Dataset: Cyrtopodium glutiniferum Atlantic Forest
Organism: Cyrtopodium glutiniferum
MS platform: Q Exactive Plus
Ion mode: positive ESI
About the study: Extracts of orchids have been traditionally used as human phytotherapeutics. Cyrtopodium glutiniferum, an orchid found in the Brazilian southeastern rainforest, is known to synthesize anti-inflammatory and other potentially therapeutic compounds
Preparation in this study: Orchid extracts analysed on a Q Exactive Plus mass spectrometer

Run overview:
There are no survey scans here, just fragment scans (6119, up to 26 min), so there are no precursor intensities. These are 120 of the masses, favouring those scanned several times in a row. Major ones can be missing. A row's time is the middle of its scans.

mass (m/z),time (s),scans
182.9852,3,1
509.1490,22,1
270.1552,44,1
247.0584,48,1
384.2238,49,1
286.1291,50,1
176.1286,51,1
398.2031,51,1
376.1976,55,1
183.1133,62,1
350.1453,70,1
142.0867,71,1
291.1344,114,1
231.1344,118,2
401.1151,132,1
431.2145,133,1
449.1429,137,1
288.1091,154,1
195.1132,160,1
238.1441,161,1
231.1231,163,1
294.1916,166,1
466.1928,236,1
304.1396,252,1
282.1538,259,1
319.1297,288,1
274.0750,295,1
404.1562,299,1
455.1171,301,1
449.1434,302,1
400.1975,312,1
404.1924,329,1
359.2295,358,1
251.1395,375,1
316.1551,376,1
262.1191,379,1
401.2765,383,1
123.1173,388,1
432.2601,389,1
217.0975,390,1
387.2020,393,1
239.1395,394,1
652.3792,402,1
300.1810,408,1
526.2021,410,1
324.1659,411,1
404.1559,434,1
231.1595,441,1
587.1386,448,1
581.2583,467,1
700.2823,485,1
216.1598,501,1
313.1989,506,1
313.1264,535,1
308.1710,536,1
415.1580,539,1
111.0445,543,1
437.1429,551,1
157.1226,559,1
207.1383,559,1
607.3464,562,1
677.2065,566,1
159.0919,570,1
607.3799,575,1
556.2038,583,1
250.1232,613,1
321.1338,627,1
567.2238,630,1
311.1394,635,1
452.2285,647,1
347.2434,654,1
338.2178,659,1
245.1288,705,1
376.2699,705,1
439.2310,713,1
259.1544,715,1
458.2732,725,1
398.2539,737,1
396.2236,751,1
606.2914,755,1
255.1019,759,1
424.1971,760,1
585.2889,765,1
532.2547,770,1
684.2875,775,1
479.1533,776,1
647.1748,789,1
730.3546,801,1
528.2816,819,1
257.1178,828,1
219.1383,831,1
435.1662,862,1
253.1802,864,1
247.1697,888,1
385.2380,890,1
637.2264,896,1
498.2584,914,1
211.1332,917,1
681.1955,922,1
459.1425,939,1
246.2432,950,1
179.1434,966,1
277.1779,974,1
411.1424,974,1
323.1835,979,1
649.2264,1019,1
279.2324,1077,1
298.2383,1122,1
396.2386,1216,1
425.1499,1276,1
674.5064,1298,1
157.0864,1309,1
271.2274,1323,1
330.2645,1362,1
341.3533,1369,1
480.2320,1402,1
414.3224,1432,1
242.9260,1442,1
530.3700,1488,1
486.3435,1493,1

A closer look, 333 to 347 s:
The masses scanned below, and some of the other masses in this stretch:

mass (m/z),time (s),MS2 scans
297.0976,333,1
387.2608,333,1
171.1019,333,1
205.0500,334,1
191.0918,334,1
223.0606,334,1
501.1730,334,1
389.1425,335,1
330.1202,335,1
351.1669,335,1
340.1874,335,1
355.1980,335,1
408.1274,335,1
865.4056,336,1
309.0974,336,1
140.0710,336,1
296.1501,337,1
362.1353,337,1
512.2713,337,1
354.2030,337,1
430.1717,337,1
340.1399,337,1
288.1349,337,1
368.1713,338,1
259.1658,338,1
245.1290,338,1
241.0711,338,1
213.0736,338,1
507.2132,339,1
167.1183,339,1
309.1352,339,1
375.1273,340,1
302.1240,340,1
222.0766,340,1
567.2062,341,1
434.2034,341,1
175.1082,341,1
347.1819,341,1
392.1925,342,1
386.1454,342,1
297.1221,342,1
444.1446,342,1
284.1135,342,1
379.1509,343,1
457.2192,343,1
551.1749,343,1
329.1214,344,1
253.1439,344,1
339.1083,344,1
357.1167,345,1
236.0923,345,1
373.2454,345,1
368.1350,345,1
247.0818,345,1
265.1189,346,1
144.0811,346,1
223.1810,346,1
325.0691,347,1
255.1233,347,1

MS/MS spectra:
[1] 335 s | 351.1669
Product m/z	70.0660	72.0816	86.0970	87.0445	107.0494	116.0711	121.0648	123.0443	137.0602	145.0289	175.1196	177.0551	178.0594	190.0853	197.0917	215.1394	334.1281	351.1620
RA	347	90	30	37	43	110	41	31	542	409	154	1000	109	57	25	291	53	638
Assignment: Small ions: 116.0711 C5H10NO2+, 72.0816 C4H10N+, 70.0660 C4H8N+. Tentative formulas, best first: C16H23N4O5+ 0.30. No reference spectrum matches.

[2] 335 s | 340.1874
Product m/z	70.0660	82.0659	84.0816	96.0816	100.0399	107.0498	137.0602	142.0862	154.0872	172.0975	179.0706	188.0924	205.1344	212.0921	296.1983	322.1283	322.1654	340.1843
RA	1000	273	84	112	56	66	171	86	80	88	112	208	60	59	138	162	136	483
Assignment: Tentative composition C16H26N3O5+. (p = 0.54).
Assigned peaks: 70.0660: C4H8N+ | 82.0659: C5H8N+ | 84.0816: C5H10N+ | 96.0816: C6H10N+ | 100.0399: C4H6NO2+ | 107.0498: C7H7O+ | 137.0602: C8H9O2+ | 142.0862: C7H12NO2+ (C9H14N2O3 lost) | 154.0872: C8H12NO2+ (C8H14N2O3 lost) | 172.0975: C8H14NO3+ (C8H12N2O2 lost) | 179.0706: C10H11O3+ (C6H15N3O2 lost) | 188.0924: C8H14NO4+ (C8H12N2O lost) | 205.1344: C12H17N2O+ (C4H9NO4 lost) | 212.0921: C10H14NO4+ (C6H12N2O lost) | 296.1983: C15H26N3O3+ (CO2 lost)

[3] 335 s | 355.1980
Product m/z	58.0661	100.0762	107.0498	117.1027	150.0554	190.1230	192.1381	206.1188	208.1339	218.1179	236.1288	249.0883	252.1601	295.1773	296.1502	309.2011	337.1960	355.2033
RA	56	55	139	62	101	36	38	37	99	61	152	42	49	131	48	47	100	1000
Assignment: Neutral losses: C2H4O2 to 295.1773. Small ions: 150.0554 C8H8NO2+, 117.1027 C5H13N2O+, 107.0498 C7H7O+, 100.0762 C5H10NO+. Tentative formulas, best first: C16H27N4O5+ 0.23. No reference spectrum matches.

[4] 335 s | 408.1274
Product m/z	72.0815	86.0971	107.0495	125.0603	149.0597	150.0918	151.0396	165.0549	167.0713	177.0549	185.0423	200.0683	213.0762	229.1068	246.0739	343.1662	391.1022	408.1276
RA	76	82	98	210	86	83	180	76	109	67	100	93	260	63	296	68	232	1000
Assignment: Tentative composition C17H23NNaO9+. This ion alone may not settle the call. (p = 0.86).
Assigned peaks: 72.0815: C4H10N+ | 86.0971: C5H12N+ | 107.0495: C7H7O+ | 125.0603: C7H9O2+ | 149.0597: C9H9O2+ | 150.0918: C9H12NO+ | 151.0396: C8H7O3+ | 165.0549: C9H9O3+ | 167.0713: C9H11O3+ | 177.0549: C10H9O3+ | 185.0423: C6H10NaO5+ | 200.0683: C10H11NNaO2+ | 213.0762: C10H13O5+ (C7H10NNaO4 lost) | 229.1068: C9H18NaO5+ (C8H5NO4 lost) | 246.0739: C10H14O7+• | 391.1022: C17H20NaO9+ (NH3 lost) | 408.1276: C17H23NNaO9+ precursor

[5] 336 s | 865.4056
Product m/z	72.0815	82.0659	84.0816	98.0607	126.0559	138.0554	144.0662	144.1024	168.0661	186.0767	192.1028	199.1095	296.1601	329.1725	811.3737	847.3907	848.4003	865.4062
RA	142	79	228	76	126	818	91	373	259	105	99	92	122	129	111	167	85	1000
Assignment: Small ions: 168.0661 C8H10NO3+, 144.1024 C7H14NO2+, 144.0662 C6H10NO3+, 138.0554 C7H8NO2+, 126.0559 C6H8NO2+, 98.0607 C5H8NO+, 84.0816 C5H10N+, 82.0659 C5H8N+, 72.0815 C4H10N+. No confident formula. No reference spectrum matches.

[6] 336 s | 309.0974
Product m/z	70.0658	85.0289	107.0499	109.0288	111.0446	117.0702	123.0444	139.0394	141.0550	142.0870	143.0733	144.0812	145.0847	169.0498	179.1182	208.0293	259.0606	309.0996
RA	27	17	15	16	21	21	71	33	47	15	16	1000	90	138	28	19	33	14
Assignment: Small ions: 144.0812 C10H10N+, 123.0444 C7H7O2+. No confident formula. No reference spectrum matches.

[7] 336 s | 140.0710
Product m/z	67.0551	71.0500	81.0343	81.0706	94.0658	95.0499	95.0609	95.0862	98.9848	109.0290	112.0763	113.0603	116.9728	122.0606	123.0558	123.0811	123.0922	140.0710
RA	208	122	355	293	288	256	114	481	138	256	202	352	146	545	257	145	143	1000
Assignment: The ion is C7H10NO2+. (p = 0.99).
Assigned peaks: 67.0551: C5H7+ (C2H3NO2 lost) | 71.0500: C4H7O+ (C3H3NO lost) | 81.0343: C5H5O+ (C2H5NO lost) | 81.0706: C6H9+ (CHNO2 lost) | 94.0658: C6H8N+ (CH2O2 lost) | 95.0499: C6H7O+ (CH3NO lost) | 109.0290: C6H5O2+ (CH5N lost) | 112.0763: C6H10NO+ (CO lost) | 113.0603: C6H9O2+ (HCN lost) | 122.0606: C7H8NO+ (H2O lost) | 140.0710: C7H10NO2+ precursor

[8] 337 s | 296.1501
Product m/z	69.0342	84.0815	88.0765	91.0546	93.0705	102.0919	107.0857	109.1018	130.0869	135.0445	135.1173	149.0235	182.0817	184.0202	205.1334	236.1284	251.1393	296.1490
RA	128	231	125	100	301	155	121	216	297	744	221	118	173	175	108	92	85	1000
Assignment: Neutral losses: C8H13NO5 to 93.0705. Tentative formulas, best first: C15H22NO5+ 0.65. Assuming C15H22NO5+: assigned product ions: 182.0817 C9H12NO3+, 149.0235 C8H5O3+, 135.1173 C10H15+, 135.0445 C8H7O2+, 130.0869 C6H12NO2+, 109.1018 C8H13+, 107.0857 C8H11+, 102.0919 C5H12NO+, 93.0705 C7H9+, 91.0546 C7H7+, 88.0765 C4H10NO+, 84.0815 C5H10N+, 69.0342 C4H5O+. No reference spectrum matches.

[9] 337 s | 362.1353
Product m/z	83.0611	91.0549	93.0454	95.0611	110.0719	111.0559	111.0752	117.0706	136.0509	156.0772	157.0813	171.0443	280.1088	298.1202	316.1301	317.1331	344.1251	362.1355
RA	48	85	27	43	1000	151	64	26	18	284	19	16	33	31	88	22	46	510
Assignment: Ion C17H20N3O6+, likely [M+H]+ of C17H19N3O6; structure open. (p = 1.00). Likely class: Carboxylic acids and derivatives.
Assigned peaks: 83.0611: C4H7N2+ | 91.0549: C7H7+ | 95.0611: C5H7N2+ | 110.0719: C5H8N3+ | 111.0559: C5H7N2O+ | 156.0772: C6H10N3O2+ | 316.1301: C16H18N3O4+ (CH2O2 lost) | 344.1251: C17H18N3O5+ (H2O lost) | 362.1355: C17H20N3O6+ precursor
Chance of each structure for C17H19N3O6 [M+H]+: O=C(CC(O)(Cc1ccccc1)C(=O)O)NC(Cc1cnc[nH]1)C(=O)O (in silico) 0.15 | something else 0.85

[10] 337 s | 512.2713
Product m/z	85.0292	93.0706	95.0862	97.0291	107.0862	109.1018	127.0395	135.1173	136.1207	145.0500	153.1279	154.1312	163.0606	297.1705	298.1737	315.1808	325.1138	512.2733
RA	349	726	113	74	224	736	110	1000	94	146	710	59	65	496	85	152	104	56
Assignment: Ion C22H42NO12+, likely [M+NH4]+ of C22H38O12; structure open. (p = 0.97).
Assigned peaks: 85.0292: C4H5O2+ | 93.0706: C7H9+ | 95.0862: C7H11+ | 97.0291: C5H5O2+ | 107.0862: C8H11+ | 109.1018: C8H13+ | 127.0395: C6H7O3+ | 135.1173: C10H15+ | 145.0500: C6H9O4+ | 153.1279: C10H17O+ | 163.0606: C6H11O5+ | 325.1138: C12H21O10+ (C10H21NO2 lost) | 512.2733: C22H42NO12+ precursor

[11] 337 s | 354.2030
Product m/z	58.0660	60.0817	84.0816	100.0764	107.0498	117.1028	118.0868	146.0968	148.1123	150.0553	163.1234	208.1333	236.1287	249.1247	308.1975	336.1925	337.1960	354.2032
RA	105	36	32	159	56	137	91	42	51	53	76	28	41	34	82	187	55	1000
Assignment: Neutral losses: H2O to 336.1925, CH2O2 to 308.1975. Small ions: 163.1234 C10H15N2+, 150.0553 C8H8NO2+, 146.0968 C10H12N+, 118.0868 C5H12NO2+, 117.1028 C5H13N2O+, 107.0498 C7H7O+, 100.0764 C5H10NO+, 84.0816 C5H10N+. No confident formula. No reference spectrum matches.

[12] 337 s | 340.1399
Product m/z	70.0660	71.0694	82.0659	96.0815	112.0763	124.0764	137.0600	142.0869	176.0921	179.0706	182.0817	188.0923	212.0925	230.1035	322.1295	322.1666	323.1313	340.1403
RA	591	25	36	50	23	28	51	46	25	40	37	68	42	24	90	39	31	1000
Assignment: The ion is C16H22NO7+. (p = 0.94).
Assigned peaks: 70.0660: C4H8N+ | 82.0659: C5H8N+ | 96.0815: C6H10N+ | 124.0764: C7H10NO+ | 137.0600: C8H9O2+ | 142.0869: C7H12NO2+ (C9H10O5 lost) | 176.0921: C7H14NO4+ (C9H8O3 lost) | 179.0706: C10H11O3+ (C6H11NO4 lost) | 182.0817: C9H12NO3+ (C7H10O4 lost) | 188.0923: C8H14NO4+ (C8H8O3 lost) | 212.0925: C10H14NO4+ (C6H8O3 lost) | 230.1035: C10H16NO5+ (C6H6O2 lost) | 322.1295: C16H20NO6+ (H2O lost) | 340.1403: C16H22NO7+ precursor

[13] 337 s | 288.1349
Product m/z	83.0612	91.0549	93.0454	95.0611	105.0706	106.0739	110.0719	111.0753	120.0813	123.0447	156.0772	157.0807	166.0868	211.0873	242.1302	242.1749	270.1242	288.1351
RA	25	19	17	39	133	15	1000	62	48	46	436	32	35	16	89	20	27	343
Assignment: The ion is C15H18N3O3+. (p = 0.99). Likely class: Carboxylic acids and derivatives.
Assigned peaks: 105.0706: C8H9+ (C7H9N3O3 lost) | 110.0719: C5H8N3+ (C10H10O3 lost) | 120.0813: C8H10N+ (C7H8N2O3 lost) | 123.0447: C7H7O2+ (C8H11N3O lost) | 156.0772: C6H10N3O2+ (C9H8O lost) | 242.1302: C14H16N3O+ (CH2O2 lost) | 288.1351: C15H18N3O3+ precursor

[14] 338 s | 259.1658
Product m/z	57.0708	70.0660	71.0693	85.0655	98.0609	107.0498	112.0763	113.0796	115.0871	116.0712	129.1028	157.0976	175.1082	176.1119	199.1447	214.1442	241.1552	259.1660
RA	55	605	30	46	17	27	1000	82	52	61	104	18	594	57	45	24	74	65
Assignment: The ion is C12H23N2O4+. (p = 1.00). Likely class: Carboxylic acids and derivatives.
Assigned peaks: 57.0708: C4H9+ | 70.0660: C4H8N+ (C8H15NO4 lost) | 85.0655: C5H9O+ (C7H14N2O3 lost) | 112.0763: C6H10NO+ (C6H13NO3 lost) | 115.0871: C5H11N2O+ (C7H12O3 lost) | 116.0712: C5H10NO2+ (C7H13NO2 lost) | 129.1028: C6H13N2O+ (C6H10O3 lost) | 175.1082: C7H15N2O3+ (C5H8O lost) | 199.1447: C10H19N2O2+ (C2H4O2 lost) | 241.1552: C12H21N2O3+ (H2O lost) | 259.1660: C12H23N2O4+ precursor

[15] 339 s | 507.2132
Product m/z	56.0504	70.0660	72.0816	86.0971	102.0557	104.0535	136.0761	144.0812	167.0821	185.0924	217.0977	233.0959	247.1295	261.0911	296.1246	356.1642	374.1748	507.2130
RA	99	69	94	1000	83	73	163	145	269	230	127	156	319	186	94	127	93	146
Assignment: Ion C20H35N4O9S+, likely [M+H]+ of C20H34N4O9S; structure open. (p = 1.00).
Assigned peaks: 56.0504: C3H6N+ | 70.0660: C4H8N+ | 72.0816: C4H10N+ | 86.0971: C5H12N+ | 102.0557: C4H8NO2+ | 104.0535: C4H10NS+ | 136.0761: C8H10NO+ | 144.0812: C10H10N+ | 167.0821: C8H11N2O2+ | 185.0924: C8H13N2O3+ | 217.0977: C12H13N2O2+ | 247.1295: C10H19N2O5+ | 507.2130: C20H35N4O9S+ precursor

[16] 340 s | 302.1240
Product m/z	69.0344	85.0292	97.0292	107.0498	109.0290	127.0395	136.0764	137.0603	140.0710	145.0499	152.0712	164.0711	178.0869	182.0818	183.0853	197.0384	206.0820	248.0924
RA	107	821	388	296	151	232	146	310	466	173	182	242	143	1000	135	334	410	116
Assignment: Ion C13H20NO7+, likely [M+H]+ of C13H19NO7; structure open. (p = 0.94).
Assigned peaks: 69.0344: C4H5O+ | 85.0292: C4H5O2+ | 97.0292: C5H5O2+ | 107.0498: C7H7O+ (C6H13NO6 lost) | 109.0290: C6H5O2+ (C7H15NO5 lost) | 127.0395: C6H7O3+ (C7H13NO4 lost) | 136.0764: C8H10NO+ (C5H10O6 lost) | 137.0603: C8H9O2+ (C5H11NO5 lost) | 140.0710: C7H10NO2+ (C6H10O5 lost) | 145.0499: C6H9O4+ (C7H11NO3 lost) | 152.0712: C8H10NO2+ (C5H10O5 lost) | 164.0711: C9H10NO2+ (C4H10O5 lost) | 178.0869: C10H12NO2+ (C3H8O5 lost) | 182.0818: C9H12NO3+ (C4H8O4 lost) | 206.0820: C11H12NO3+ | 248.0924: C13H14NO4+ (3 H2O lost)
Chance of each structure for C13H19NO7 [M+H]+: CCC1=C(C)C(=O)N(C2OC(CO)C(O)C(O)C2O)C1=O 0.15 | something else 0.85

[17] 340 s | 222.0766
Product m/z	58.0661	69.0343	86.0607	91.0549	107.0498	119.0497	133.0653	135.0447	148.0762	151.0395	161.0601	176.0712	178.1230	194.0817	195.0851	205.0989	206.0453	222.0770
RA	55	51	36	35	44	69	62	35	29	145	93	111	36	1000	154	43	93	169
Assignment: Ion C11H12NO4+, likely [M+H]+ of C11H11NO4; structure open. (p = 0.84).
Assigned peaks: 58.0661: C3H8N+ (C8H4O4 lost) | 69.0343: C4H5O+ (C7H7NO3 lost) | 107.0498: C7H7O+ (C4H5NO3 lost) | 119.0497: C8H7O+ (C3H5NO3 lost) | 133.0653: C9H9O+ (C2H3NO3 lost) | 151.0395: C8H7O3+ (C3H5NO lost) | 161.0601: C10H9O2+ (CH3NO2 lost) | 176.0712: C10H10NO2+ (CH2O2 lost) | 194.0817: C10H12NO3+ (CO lost) | 206.0453: C10H8NO4+ (CH4 lost) | 222.0770: C11H12NO4+ precursor

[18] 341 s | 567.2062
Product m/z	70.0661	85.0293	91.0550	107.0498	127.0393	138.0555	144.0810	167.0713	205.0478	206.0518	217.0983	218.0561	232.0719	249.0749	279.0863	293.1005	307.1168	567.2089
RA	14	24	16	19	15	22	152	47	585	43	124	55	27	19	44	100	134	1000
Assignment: Ion C25H36NaO13+, likely [M+Na]+ of C25H36O13; structure open. (p = 0.92).
Assigned peaks: 85.0293: C4H5O2+ | 167.0713: C9H11O3+ | 205.0478: C9H10NaO4+ | 279.0863: C12H16NaO6+ | 293.1005: C13H18NaO6+ | 307.1168: C14H20NaO6+ | 567.2089: C25H36NaO13+ precursor

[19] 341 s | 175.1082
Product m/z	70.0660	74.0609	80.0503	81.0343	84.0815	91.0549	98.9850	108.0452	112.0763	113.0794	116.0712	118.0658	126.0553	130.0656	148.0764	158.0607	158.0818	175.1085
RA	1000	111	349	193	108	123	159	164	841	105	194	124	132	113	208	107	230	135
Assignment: The ion is C7H15N2O3+. (p = 1.00). Likely class: Carboxylic acids and derivatives.
Assigned peaks: 70.0660: C4H8N+ (C3H7NO3 lost) | 74.0609: C3H8NO+ (C4H7NO2 lost) | 80.0503: C5H6N+ | 81.0343: C5H5O+ | 84.0815: C5H10N+ (C2H5NO3 lost) | 108.0452: C6H6NO+ | 112.0763: C6H10NO+ (CH5NO2 lost) | 116.0712: C5H10NO2+ (C2H5NO lost) | 126.0553: C6H8NO2+ | 158.0818: C7H12NO3+ (NH3 lost) | 175.1085: C7H15N2O3+ precursor

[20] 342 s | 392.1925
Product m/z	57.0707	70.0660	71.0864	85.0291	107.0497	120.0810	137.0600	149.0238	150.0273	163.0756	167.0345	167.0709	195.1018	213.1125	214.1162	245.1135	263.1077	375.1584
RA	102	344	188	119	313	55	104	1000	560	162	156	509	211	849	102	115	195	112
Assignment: The ion is C17H30NO9+. (p = 0.95).
Assigned peaks: 57.0707: C4H9+ | 71.0864: C5H11+ | 85.0291: C4H5O2+ | 107.0497: C7H7O+ | 137.0600: C8H9O2+ | 149.0238: C8H5O3+ | 163.0756: C10H11O2+ | 167.0345: C8H7O4+ | 167.0709: C9H11O3+ | 195.1018: C11H15O3+ (C6H15NO6 lost) | 213.1125: C11H17O4+ (C6H13NO5 lost)

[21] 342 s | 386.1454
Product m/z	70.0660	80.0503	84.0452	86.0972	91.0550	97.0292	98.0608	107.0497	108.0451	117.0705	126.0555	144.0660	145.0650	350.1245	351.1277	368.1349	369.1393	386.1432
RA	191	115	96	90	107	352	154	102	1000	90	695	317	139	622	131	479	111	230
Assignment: Ion C17H24NO9+, likely [M+H]+ of C17H23NO9; structure open. (p = 0.96).
Assigned peaks: 70.0660: C4H8N+ | 80.0503: C5H6N+ | 84.0452: C4H6NO+ | 86.0972: C5H12N+ | 91.0550: C7H7+ | 97.0292: C5H5O2+ | 98.0608: C5H8NO+ | 107.0497: C7H7O+ | 108.0451: C6H6NO+ | 117.0705: C9H9+ | 126.0555: C6H8NO2+ | 144.0660: C6H10NO3+ | 145.0650: C10H9O+ | 350.1245: C17H20NO7+ (2 H2O lost) | 368.1349: C17H22NO8+ (H2O lost) | 386.1432: C17H24NO9+ precursor

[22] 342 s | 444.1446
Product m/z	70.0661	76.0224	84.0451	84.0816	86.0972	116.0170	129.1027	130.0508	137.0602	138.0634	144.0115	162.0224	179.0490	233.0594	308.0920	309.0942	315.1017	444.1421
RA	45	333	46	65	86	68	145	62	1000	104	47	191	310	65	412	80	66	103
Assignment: [M+H]+ of C18H25N3O8S; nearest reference COc1cc(CNC(CCC(=O)NC(CS)C(=O)NCC(=O)O)C(=O)O)ccc1O, or a close isomer.
Assigned peaks: 76.0224: C2H6NS+ | 84.0451: C4H6NO+ | 116.0170: C4H6NOS+ | 130.0508: C5H8NO3+ | 137.0602: C8H9O2+ | 144.0115: C5H6NO2S+ | 162.0224: C5H8NO3S+ | 179.0490: C5H11N2O3S+ | 308.0920: C10H18N3O6S+ (C8H8O2 lost) | 444.1421: C18H26N3O8S+ precursor

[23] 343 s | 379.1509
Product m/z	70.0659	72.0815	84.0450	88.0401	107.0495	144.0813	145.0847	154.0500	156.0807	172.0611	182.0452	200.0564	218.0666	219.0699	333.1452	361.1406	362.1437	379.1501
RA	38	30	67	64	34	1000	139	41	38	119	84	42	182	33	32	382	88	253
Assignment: Ion C18H23N2O7+, likely [M+H]+ of C18H22N2O7; structure open. (p = 0.95).
Assigned peaks: 84.0450: C4H6NO+ | 88.0401: C3H6NO2+ | 144.0813: C10H10N+ | 154.0500: C7H8NO3+ | 172.0611: C7H10NO4+ | 182.0452: C8H8NO4+ (C10H15NO3 lost) | 200.0564: C8H10NO5+ (C10H13NO2 lost) | 218.0666: C8H12NO6+ (C10H11NO lost) | 361.1406: C18H21N2O6+ (H2O lost) | 379.1501: C18H23N2O7+ precursor
Chance of each structure for C18H22N2O7 [M+H]+: O=C(CN1Cc2[nH]c3ccccc3c2CC1C(=O)O)C(O)C(O)C(O)CO (in silico) 0.06 | O=C(O)C1Cc2c([nH]c3ccccc23)CN1CC1(O)OC(CO)C(O)C1O (in silico) 0.04 | something else 0.90

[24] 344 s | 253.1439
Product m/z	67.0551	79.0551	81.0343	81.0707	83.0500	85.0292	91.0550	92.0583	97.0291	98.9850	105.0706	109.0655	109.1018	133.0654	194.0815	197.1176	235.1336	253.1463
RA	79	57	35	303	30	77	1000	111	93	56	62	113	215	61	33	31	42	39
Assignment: Ion C14H21O4+, likely [M+H]+ of C14H20O4; structure open. (p = 0.91).
Assigned peaks: 67.0551: C5H7+ (C9H14O4 lost) | 79.0551: C6H7+ (C8H14O4 lost) | 81.0707: C6H9+ (C8H12O4 lost) | 85.0292: C4H5O2+ (C10H16O2 lost) | 91.0550: C7H7+ (C7H14O4 lost) | 97.0291: C5H5O2+ (C9H16O2 lost) | 105.0706: C8H9+ (C6H12O4 lost) | 109.0655: C7H9O+ (C7H12O3 lost) | 109.1018: C8H13+ (C6H8O4 lost) | 133.0654: C9H9O+ (C5H12O3 lost) | 235.1336: C14H19O3+ (H2O lost) | 253.1463: C14H21O4+ precursor

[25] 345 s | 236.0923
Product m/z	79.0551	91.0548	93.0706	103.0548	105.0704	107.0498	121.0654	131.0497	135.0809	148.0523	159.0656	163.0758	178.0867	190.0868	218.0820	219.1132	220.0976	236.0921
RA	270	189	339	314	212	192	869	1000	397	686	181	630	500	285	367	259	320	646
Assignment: The ion is C12H14NO4+. (p = 1.00).
Assigned peaks: 79.0551: C6H7+ (C6H7NO4 lost) | 91.0548: C7H7+ (C5H7NO4 lost) | 93.0706: C7H9+ (C5H5NO4 lost) | 103.0548: C8H7+ (C4H7NO4 lost) | 105.0704: C8H9+ (C4H5NO4 lost) | 107.0498: C7H7O+ (C5H7NO3 lost) | 121.0654: C8H9O+ (C4H5NO3 lost) | 131.0497: C9H7O+ (C3H7NO3 lost) | 135.0809: C9H11O+ (C3H3NO3 lost) | 148.0523: C9H8O2+• | 159.0656: C7H11O4+ (C5H3N lost) | 163.0758: C10H11O2+ (C2H3NO2 lost) | 178.0867: C10H12NO2+ (C2H2O2 lost) | 190.0868: C11H12NO2+ (CH2O2 lost) | 218.0820: C12H12NO3+ (H2O lost) | 236.0921: C12H14NO4+ precursor

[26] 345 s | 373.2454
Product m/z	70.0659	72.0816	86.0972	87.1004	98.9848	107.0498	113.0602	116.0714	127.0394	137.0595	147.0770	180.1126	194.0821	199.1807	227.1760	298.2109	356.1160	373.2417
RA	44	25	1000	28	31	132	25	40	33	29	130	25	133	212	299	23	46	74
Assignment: Ion C17H33N4O5+, likely [M+H]+ of C17H32N4O5; structure open. (p = 0.95).
Assigned peaks: 70.0659: C4H8N+ | 86.0972: C5H12N+ | 107.0498: C7H7O+ | 147.0770: C5H11N2O3+ | 194.0821: C10H12NO3+ | 199.1807: C11H23N2O+ (C6H10N2O4 lost) | 227.1760: C12H23N2O2+ (C5H10N2O3 lost)

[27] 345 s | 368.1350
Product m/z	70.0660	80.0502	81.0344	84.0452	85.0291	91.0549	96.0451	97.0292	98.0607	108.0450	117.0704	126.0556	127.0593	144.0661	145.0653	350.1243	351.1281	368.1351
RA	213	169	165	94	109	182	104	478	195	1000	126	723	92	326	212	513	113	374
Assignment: Comes out with scan 21, and together they fit one molecule, C17H23NO9, as [M+H]+ there and [M+H-H2O]+ here. So this ion is probably C17H22NO8+.
Assigned peaks: 70.0660: C4H8N+ | 80.0502: C5H6N+ | 81.0344: C5H5O+ | 84.0452: C4H6NO+ | 85.0291: C4H5O2+ | 91.0549: C7H7+ | 96.0451: C5H6NO+ | 97.0292: C5H5O2+ | 98.0607: C5H8NO+ | 108.0450: C6H6NO+ | 117.0704: C9H9+ | 126.0556: C6H8NO2+ | 144.0661: C6H10NO3+ | 145.0653: C10H9O+ | 350.1243: C17H20NO7+ (H2O lost) | 368.1351: C17H22NO8+ precursor

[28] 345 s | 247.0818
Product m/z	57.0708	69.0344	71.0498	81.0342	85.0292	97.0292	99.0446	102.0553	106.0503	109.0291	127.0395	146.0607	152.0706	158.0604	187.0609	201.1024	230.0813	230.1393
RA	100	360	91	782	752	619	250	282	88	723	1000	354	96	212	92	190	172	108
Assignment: The ion is C10H15O7+. (p = 1.00).
Assigned peaks: 57.0708: C4H9+ (C6H6O7 lost) | 69.0344: C4H5O+ (C6H10O6 lost) | 71.0498: C4H7O+ (C6H8O6 lost) | 81.0342: C5H5O+ (C5H10O6 lost) | 85.0292: C4H5O2+ (C6H10O5 lost) | 97.0292: C5H5O2+ (C5H10O5 lost) | 99.0446: C5H7O2+ (C5H8O5 lost) | 109.0291: C6H5O2+ (C4H10O5 lost) | 127.0395: C6H7O3+ (C4H8O4 lost) | 187.0609: C8H11O5+ (C2H4O2 lost)

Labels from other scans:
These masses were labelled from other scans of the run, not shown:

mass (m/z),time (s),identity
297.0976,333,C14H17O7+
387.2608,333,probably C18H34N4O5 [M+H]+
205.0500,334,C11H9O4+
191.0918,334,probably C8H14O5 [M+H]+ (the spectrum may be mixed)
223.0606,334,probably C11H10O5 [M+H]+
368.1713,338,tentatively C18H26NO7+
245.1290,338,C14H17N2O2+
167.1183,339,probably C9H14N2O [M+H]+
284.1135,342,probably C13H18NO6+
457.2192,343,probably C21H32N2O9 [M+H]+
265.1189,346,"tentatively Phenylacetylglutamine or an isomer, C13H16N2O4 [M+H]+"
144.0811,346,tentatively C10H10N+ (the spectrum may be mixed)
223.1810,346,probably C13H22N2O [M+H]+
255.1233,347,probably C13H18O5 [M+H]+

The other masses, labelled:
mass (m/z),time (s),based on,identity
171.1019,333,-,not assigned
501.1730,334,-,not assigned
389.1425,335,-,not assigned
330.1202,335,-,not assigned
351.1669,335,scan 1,not assigned
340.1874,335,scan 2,tentatively C16H26N3O5+
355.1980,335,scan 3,not assigned
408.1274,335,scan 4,tentatively C17H23NNaO9+
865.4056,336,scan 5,not assigned
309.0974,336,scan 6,not assigned
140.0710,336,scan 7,C7H10NO2+
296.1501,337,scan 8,not assigned
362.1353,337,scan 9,probably C17H19N3O6 [M+H]+
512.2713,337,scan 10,probably C22H38O12 [M+NH4]+
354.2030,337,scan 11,not assigned
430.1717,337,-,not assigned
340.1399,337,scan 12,C16H22NO7+
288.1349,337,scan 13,C15H18N3O3+
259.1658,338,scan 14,C12H23N2O4+
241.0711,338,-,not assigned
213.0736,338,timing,probably [M+Na]+ of the molecule that gives 191.0918 (C8H14O5)
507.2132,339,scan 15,probably C20H34N4O9S [M+H]+
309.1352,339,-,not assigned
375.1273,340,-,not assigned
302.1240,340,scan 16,probably C13H19NO7 [M+H]+
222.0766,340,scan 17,probably C11H11NO4 [M+H]+
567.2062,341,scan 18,probably C25H36O13 [M+Na]+
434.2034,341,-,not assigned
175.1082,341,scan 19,C7H15N2O3+
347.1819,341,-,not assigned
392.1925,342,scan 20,C17H30NO9+
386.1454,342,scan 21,probably C17H23NO9 [M+H]+
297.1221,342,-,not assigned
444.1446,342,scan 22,"tentatively COc1cc(CNC(CCC(=O)NC(CS)C(=O)NCC(=O)O)C(=O)O)ccc1O or an isomer, C18H25N3O8S [M+H]+"
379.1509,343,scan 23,probably C18H22N2O7 [M+H]+
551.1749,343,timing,probably [M+2Na-H]+ of the molecule that gives 507.2132 (C20H34N4O9S)
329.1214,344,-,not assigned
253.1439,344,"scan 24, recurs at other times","probably C14H20O4 [M+H]+ (perhaps background, or a peak's tail)"
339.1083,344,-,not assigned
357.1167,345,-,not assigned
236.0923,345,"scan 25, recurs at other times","C12H14NO4+ (perhaps background, or a peak's tail)"
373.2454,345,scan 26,probably C17H32N4O5 [M+H]+
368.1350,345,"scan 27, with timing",probably [M+H-H2O]+ of the molecule that gives 386.1454 (C17H23NO9)
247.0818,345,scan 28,C10H15O7+
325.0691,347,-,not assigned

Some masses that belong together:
- At 334 s, 2 masses probably come from one molecule, C8H14O5: 191.0918 [M+H]+ and 213.0736 [M+Na]+.
- At 339 s, 2 masses probably come from one molecule, C20H34N4O9S: 507.2132 [M+H]+ and 551.1749 [M+2Na-H]+.
- At 342 s, 2 masses probably come from one molecule, C17H23NO9: 386.1454 [M+H]+ and 368.1350 [M+H-H2O]+.